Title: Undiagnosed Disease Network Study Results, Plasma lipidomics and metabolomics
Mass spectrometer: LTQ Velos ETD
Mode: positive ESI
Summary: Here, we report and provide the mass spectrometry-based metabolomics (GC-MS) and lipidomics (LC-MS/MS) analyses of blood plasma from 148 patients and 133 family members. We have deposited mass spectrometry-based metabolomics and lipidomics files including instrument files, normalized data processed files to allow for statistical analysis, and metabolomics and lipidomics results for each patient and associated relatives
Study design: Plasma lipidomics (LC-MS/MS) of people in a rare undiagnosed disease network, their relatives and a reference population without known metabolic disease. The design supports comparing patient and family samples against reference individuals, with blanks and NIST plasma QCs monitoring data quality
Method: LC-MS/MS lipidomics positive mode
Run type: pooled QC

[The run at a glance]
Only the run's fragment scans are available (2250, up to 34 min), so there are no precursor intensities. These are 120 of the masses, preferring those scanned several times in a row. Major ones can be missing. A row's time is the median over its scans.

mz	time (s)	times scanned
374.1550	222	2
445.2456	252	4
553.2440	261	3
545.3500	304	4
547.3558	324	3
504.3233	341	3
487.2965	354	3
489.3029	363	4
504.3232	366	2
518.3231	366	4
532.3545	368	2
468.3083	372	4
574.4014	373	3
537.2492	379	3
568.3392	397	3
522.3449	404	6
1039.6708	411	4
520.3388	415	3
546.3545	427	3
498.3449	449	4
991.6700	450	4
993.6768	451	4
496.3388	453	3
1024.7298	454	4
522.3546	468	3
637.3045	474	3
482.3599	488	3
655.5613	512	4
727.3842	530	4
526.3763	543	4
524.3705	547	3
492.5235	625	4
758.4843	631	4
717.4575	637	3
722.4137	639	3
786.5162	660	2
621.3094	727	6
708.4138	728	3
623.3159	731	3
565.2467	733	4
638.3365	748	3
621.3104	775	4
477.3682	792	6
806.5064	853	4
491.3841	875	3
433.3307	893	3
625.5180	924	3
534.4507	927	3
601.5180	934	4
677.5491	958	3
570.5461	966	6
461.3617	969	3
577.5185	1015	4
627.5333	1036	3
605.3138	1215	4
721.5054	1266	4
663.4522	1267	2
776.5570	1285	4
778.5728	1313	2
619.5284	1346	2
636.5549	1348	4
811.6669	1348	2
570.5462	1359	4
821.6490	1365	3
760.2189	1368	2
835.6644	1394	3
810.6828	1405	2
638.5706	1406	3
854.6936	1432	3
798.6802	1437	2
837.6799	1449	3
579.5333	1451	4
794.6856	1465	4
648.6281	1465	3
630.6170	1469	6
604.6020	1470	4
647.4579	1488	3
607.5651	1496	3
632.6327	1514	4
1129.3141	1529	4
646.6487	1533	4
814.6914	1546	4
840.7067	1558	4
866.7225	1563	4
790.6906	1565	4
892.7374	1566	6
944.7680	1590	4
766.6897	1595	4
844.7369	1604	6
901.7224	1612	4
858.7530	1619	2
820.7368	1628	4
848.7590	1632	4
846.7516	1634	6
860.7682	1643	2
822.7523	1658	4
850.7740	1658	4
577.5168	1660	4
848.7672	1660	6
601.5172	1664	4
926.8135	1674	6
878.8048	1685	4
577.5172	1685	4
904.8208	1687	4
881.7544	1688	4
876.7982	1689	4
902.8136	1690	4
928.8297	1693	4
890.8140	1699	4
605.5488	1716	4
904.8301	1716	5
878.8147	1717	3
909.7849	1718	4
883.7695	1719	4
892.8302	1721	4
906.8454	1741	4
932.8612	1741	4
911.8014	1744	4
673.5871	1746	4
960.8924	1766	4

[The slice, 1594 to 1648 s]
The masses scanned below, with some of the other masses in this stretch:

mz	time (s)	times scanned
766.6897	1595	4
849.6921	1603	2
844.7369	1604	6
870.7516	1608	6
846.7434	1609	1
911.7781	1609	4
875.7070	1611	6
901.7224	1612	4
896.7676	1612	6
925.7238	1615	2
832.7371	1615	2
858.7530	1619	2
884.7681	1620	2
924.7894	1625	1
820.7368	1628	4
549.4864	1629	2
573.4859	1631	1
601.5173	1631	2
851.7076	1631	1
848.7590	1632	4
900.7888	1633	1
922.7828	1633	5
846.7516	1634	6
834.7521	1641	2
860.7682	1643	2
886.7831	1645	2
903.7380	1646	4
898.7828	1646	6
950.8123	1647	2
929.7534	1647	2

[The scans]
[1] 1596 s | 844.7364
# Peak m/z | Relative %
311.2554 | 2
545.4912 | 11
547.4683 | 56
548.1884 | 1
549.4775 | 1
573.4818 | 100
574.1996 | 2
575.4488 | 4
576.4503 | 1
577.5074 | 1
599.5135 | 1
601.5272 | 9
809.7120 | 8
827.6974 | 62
The ion is C53H98NO6+. This scan alone may not settle the call.

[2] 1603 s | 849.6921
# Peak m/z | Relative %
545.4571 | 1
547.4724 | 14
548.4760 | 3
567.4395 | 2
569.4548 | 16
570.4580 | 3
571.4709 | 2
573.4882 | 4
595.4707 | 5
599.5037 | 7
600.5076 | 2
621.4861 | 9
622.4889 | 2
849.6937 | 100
Tentative composition C53H94NaO6+.
Annotated peaks:
545.4571 = C35H61O4+
547.4724 = C35H63O4+
573.4882 = C37H65O4+
599.5037 = C39H67O4+
621.4861 = C39H66NaO4+
849.6937 = precursor

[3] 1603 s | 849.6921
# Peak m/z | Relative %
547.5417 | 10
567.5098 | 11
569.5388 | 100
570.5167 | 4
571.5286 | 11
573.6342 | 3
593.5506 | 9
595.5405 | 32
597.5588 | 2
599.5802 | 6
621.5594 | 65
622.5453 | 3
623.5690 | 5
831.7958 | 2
The ion is C53H94NaO6+. Estimated probability 0.97. Likely class: Glycerolipids. This scan alone may not settle the call.
Annotated peaks:
567.5098 = C37H68NaO2+
571.5286 = C35H71O5+
593.5506 = C38H73O4+
595.5405 = C39H72NaO2+

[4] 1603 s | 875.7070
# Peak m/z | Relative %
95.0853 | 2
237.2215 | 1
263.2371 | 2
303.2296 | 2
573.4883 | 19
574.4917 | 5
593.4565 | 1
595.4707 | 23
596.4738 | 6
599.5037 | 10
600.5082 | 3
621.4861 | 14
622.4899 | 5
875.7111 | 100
Tentative composition C55H96NaO6+.
Annotated peaks:
95.0853 = C7H11+
237.2215 = C16H29O+
263.2371 = C18H31O+
303.2296 = C18H32NaO2+
573.4883 = C37H65O4+
599.5037 = C39H67O4+
875.7111 = precursor

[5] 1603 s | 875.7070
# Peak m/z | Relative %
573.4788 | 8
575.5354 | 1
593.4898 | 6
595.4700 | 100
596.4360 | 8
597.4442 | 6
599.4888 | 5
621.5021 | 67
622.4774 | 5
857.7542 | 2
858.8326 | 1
Tentative composition C55H96NaO6+.

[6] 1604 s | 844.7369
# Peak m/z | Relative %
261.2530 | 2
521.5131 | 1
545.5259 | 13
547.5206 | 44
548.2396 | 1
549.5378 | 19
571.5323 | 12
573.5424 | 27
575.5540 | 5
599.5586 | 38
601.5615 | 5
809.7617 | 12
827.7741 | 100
The ion is C53H98NO6+. This scan alone may not settle the call.

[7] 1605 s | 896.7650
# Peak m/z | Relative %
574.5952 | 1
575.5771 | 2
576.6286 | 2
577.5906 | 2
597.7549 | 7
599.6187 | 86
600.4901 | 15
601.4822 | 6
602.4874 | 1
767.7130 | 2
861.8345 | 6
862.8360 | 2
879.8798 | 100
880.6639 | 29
The ion is C57H102NO6+. This scan alone may not settle the call. Much of the strong signal is not assigned to this ion.

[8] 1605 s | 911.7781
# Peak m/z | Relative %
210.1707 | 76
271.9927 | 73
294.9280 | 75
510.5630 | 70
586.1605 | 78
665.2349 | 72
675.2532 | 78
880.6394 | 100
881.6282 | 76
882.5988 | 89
Tentative composition C57H103N2O6+. Another ion of the same compound would help confirm this.

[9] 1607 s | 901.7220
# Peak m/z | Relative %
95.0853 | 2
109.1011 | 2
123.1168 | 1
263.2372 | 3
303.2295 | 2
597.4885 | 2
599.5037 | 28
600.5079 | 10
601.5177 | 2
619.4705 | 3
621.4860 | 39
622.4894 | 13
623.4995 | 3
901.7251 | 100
Tentative composition C57H98NaO6+.
Annotated peaks:
95.0853 = C7H11+
109.1011 = C8H13+
263.2372 = C18H31O+
303.2295 = C18H32NaO2+
597.4885 = C39H65O4+
599.5037 = C39H67O4+
623.4995 = C39H68NaO4+
901.7251 = precursor

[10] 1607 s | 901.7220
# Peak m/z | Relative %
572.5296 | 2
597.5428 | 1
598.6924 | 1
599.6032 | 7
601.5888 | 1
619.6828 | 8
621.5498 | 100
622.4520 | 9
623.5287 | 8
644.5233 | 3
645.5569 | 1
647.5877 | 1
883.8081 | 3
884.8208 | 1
The ion is C57H98NaO6+. This scan alone may not settle the call.

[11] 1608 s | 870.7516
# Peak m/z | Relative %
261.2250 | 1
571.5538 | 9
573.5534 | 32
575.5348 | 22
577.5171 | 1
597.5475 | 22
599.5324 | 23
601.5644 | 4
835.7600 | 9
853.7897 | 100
The ion is C55H100NO6+. This scan alone may not settle the call. Much of the strong signal is not assigned to this ion.

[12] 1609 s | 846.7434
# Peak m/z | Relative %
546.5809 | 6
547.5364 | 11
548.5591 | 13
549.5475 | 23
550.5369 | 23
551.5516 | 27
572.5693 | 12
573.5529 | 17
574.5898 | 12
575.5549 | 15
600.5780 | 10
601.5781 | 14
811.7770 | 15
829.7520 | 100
Tentative composition C53H98NO6+. The selected precursor is its M+2 isotope peak.

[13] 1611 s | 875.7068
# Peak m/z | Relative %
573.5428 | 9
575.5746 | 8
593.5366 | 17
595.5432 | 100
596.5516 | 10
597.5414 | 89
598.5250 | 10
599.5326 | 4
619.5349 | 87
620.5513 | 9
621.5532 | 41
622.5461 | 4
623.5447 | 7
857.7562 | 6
The ion is C55H96NaO6+. This scan alone may not settle the call.

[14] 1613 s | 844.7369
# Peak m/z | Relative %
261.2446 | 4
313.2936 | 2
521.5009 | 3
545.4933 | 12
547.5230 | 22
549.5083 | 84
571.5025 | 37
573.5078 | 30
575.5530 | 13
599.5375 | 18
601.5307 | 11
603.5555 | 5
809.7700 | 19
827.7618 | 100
Tentative composition C53H98NO6+. Much of the strong signal is not assigned to this ion.

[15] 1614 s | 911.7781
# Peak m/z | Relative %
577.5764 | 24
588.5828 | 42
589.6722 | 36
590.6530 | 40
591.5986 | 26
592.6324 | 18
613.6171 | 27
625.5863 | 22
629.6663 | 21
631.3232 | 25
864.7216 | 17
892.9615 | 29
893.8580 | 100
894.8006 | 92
Tentative composition C57H103N2O6+. Another ion of the same compound would help confirm this.

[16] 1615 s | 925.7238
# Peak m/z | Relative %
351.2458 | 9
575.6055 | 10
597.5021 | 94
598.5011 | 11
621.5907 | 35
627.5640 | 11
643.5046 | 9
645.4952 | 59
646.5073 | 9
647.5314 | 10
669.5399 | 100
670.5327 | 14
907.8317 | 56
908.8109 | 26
C59H98NaO6+; most likely C59H98O6 as [M+Na]+. No structure assigned. Estimated probability 0.91. Likely class: Glycerolipids. This scan alone may not settle the call.
Annotated peaks:
643.5046 = C42H68NaO3+
669.5399 = C41H74NaO5+
670.5327 = C46H70O3+•

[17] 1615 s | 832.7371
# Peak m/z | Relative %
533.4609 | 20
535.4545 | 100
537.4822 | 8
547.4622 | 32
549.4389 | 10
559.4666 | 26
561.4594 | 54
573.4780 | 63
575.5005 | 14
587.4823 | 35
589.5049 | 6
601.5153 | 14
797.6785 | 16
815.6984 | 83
The ion is C52H98NO6+. This scan alone may not settle the call.

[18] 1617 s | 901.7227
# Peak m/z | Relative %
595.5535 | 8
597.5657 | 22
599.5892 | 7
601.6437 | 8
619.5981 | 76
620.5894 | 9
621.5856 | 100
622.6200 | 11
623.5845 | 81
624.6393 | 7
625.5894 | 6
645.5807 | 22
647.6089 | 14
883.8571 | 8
The ion is C57H98NaO6+. This scan alone may not settle the call.

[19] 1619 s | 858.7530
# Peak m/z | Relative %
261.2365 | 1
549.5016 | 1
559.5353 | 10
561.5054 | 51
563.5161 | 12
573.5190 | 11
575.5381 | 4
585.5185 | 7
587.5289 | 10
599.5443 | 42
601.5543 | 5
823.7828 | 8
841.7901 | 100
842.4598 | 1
Tentative composition C54H100NO6+. This scan alone may not settle the call.

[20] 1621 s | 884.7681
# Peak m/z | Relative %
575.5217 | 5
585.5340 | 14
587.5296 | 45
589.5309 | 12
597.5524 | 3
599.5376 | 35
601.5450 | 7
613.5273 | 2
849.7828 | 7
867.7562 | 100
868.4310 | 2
The ion is C56H102NO6+. This scan alone may not settle the call.

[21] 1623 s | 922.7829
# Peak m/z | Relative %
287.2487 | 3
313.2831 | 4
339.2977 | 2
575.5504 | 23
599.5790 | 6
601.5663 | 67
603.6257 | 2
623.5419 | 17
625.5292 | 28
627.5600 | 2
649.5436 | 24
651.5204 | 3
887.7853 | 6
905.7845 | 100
The ion is C59H104NO6+. Estimated probability 0.98. Likely class: Glycerolipids. This scan alone may not settle the call.
Annotated peaks:
623.5419 = C42H71O3+
649.5436 = C43H71NO3+•
905.7845 = C59H103NO5+•

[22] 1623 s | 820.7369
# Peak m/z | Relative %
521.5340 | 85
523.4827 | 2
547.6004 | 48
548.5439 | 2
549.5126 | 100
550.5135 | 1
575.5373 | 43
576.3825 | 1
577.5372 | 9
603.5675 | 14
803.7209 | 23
Tentative composition C51H98NO6+.

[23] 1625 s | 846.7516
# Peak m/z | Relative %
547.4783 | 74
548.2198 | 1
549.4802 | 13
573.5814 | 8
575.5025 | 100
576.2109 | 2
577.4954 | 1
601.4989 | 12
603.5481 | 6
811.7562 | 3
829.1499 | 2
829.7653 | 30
The ion is C53H100NO6+. Estimated probability 0.97. Likely class: Glycerolipids. This scan alone may not settle the call.
Annotated peaks:
575.5025 = C37H67O4+

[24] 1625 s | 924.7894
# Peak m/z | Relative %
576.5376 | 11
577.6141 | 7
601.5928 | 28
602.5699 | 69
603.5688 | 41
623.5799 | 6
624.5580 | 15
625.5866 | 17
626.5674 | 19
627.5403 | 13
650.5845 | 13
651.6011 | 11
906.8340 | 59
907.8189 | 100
The ion is C59H104NO6+. The selected precursor is its M+2 isotope peak.

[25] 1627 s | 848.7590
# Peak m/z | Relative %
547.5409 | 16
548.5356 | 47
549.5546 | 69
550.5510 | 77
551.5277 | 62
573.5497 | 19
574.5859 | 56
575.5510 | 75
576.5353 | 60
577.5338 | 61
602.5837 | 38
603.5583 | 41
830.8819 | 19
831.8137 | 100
Tentative composition C53H100NO6+. The selected precursor is its M+2 isotope peak.

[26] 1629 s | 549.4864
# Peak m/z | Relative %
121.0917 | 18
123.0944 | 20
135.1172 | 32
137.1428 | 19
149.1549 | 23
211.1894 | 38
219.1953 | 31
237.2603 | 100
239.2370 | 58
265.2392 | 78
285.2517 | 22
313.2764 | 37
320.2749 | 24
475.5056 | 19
Tentative composition C35H65O4+.

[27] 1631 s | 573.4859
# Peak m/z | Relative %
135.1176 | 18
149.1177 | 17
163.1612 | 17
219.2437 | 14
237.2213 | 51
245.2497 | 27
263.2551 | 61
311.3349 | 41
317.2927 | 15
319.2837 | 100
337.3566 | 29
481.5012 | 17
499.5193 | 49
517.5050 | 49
Tentative composition C37H65O4+.

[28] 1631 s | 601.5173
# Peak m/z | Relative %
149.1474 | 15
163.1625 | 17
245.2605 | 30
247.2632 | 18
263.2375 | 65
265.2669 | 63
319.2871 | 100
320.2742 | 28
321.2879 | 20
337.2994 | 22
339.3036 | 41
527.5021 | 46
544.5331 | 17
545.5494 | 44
Tentative composition C39H69O4+.

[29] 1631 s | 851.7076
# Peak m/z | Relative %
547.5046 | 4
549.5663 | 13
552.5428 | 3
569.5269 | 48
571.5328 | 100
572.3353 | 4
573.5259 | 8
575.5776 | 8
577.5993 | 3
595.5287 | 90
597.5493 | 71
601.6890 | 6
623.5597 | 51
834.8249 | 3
Tentative composition C55H95O6+. This scan alone may not settle the call. Estimated probability 0.74.
Annotated peaks:
569.5269 = C39H69O2+
573.5259 = C38H69O3+
575.5776 = C39H75O2+
595.5287 = C37H71O5+
623.5597 = C39H75O5+

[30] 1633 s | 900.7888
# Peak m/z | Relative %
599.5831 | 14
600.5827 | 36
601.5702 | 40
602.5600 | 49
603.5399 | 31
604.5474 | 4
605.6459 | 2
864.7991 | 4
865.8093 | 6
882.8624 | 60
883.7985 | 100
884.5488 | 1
Tentative composition C57H104NO6+. The selected precursor is its M+2 isotope peak.

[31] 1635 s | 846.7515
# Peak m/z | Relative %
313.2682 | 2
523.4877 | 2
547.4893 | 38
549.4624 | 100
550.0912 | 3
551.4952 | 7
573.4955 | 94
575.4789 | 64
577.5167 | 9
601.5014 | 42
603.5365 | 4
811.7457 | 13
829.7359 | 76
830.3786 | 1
Tentative composition C53H100NO6+. This scan alone may not settle the call.

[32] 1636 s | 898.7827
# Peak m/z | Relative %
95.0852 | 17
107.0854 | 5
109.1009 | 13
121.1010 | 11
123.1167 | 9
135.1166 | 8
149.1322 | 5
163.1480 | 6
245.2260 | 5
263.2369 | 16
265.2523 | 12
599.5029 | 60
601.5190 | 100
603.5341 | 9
Level 3: TG 54:5 | C57H100O6 | [M+NH4]+.
Annotated peaks:
95.0852 = C7H11+
107.0854 = C8H11+
109.1009 = C8H13+
121.1010 = C9H13+
123.1167 = C9H15+
135.1166 = C10H15+
149.1322 = C11H17+
163.1480 = C12H19+
245.2260 = C18H29+
263.2369 = C18H31O+
265.2523 = C18H33O+
599.5029 = C39H67O4+
601.5190 = C39H69O4+
603.5341 = C39H71O4+

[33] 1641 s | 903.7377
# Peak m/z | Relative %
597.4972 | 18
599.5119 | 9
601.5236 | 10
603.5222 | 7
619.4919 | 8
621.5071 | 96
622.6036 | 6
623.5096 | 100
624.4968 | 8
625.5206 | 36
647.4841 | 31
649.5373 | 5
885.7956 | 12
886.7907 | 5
Elutes with scan 32, and together they fit one molecule, C57H100O6, as [M+NH4]+ there and [M+Na]+ here. That would make the ion C57H100NaO6+.
Annotated peaks:
597.4972 = C41H66NaO+
625.5206 = C41H69O4+

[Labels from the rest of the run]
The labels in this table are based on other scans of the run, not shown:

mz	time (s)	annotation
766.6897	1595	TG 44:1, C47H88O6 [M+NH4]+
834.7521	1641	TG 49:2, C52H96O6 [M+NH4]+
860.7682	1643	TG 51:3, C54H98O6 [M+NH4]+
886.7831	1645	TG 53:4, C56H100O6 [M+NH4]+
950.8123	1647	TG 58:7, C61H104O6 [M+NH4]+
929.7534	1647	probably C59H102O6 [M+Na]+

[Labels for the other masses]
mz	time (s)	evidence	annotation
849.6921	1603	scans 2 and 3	tentatively C53H94NaO6+
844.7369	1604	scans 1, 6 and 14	probably C53H98NO6+
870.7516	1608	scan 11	probably C55H100NO6+ (the spectrum may be mixed)
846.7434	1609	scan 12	perhaps an isotope peak of C53H98NO6+
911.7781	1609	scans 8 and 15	tentatively C57H103N2O6+
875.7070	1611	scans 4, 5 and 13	tentatively C55H96NaO6+
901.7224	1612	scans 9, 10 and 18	tentatively C57H98NaO6+
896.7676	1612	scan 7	probably C57H102NO6+ (the spectrum may be mixed)
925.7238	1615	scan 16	probably C59H98O6 [M+Na]+
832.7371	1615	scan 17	probably C52H98NO6+
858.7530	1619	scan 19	tentatively C54H100NO6+
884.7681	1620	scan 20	probably C56H102NO6+
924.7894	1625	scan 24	perhaps an isotope peak of C59H104NO6+
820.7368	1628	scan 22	tentatively C51H98NO6+
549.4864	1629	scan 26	tentatively C35H65O4+
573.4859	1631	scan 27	tentatively C37H65O4+
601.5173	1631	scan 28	tentatively C39H69O4+
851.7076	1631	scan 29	tentatively C55H95O6+
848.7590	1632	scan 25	perhaps an isotope peak of C53H100NO6+
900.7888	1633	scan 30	perhaps an isotope peak of C57H104NO6+
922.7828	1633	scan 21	probably C59H104NO6+
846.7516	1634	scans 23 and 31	probably C53H100NO6+
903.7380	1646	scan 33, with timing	probably [M+Na]+ of the molecule that gives 898.7828 (TG 54:5)
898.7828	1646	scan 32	TG 54:5, C57H100O6 [M+NH4]+

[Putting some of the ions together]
- At 1646 s, 2 masses probably come from one molecule, TG 54:5 (C57H100O6): 898.7828 [M+NH4]+ and 903.7380 [M+Na]+.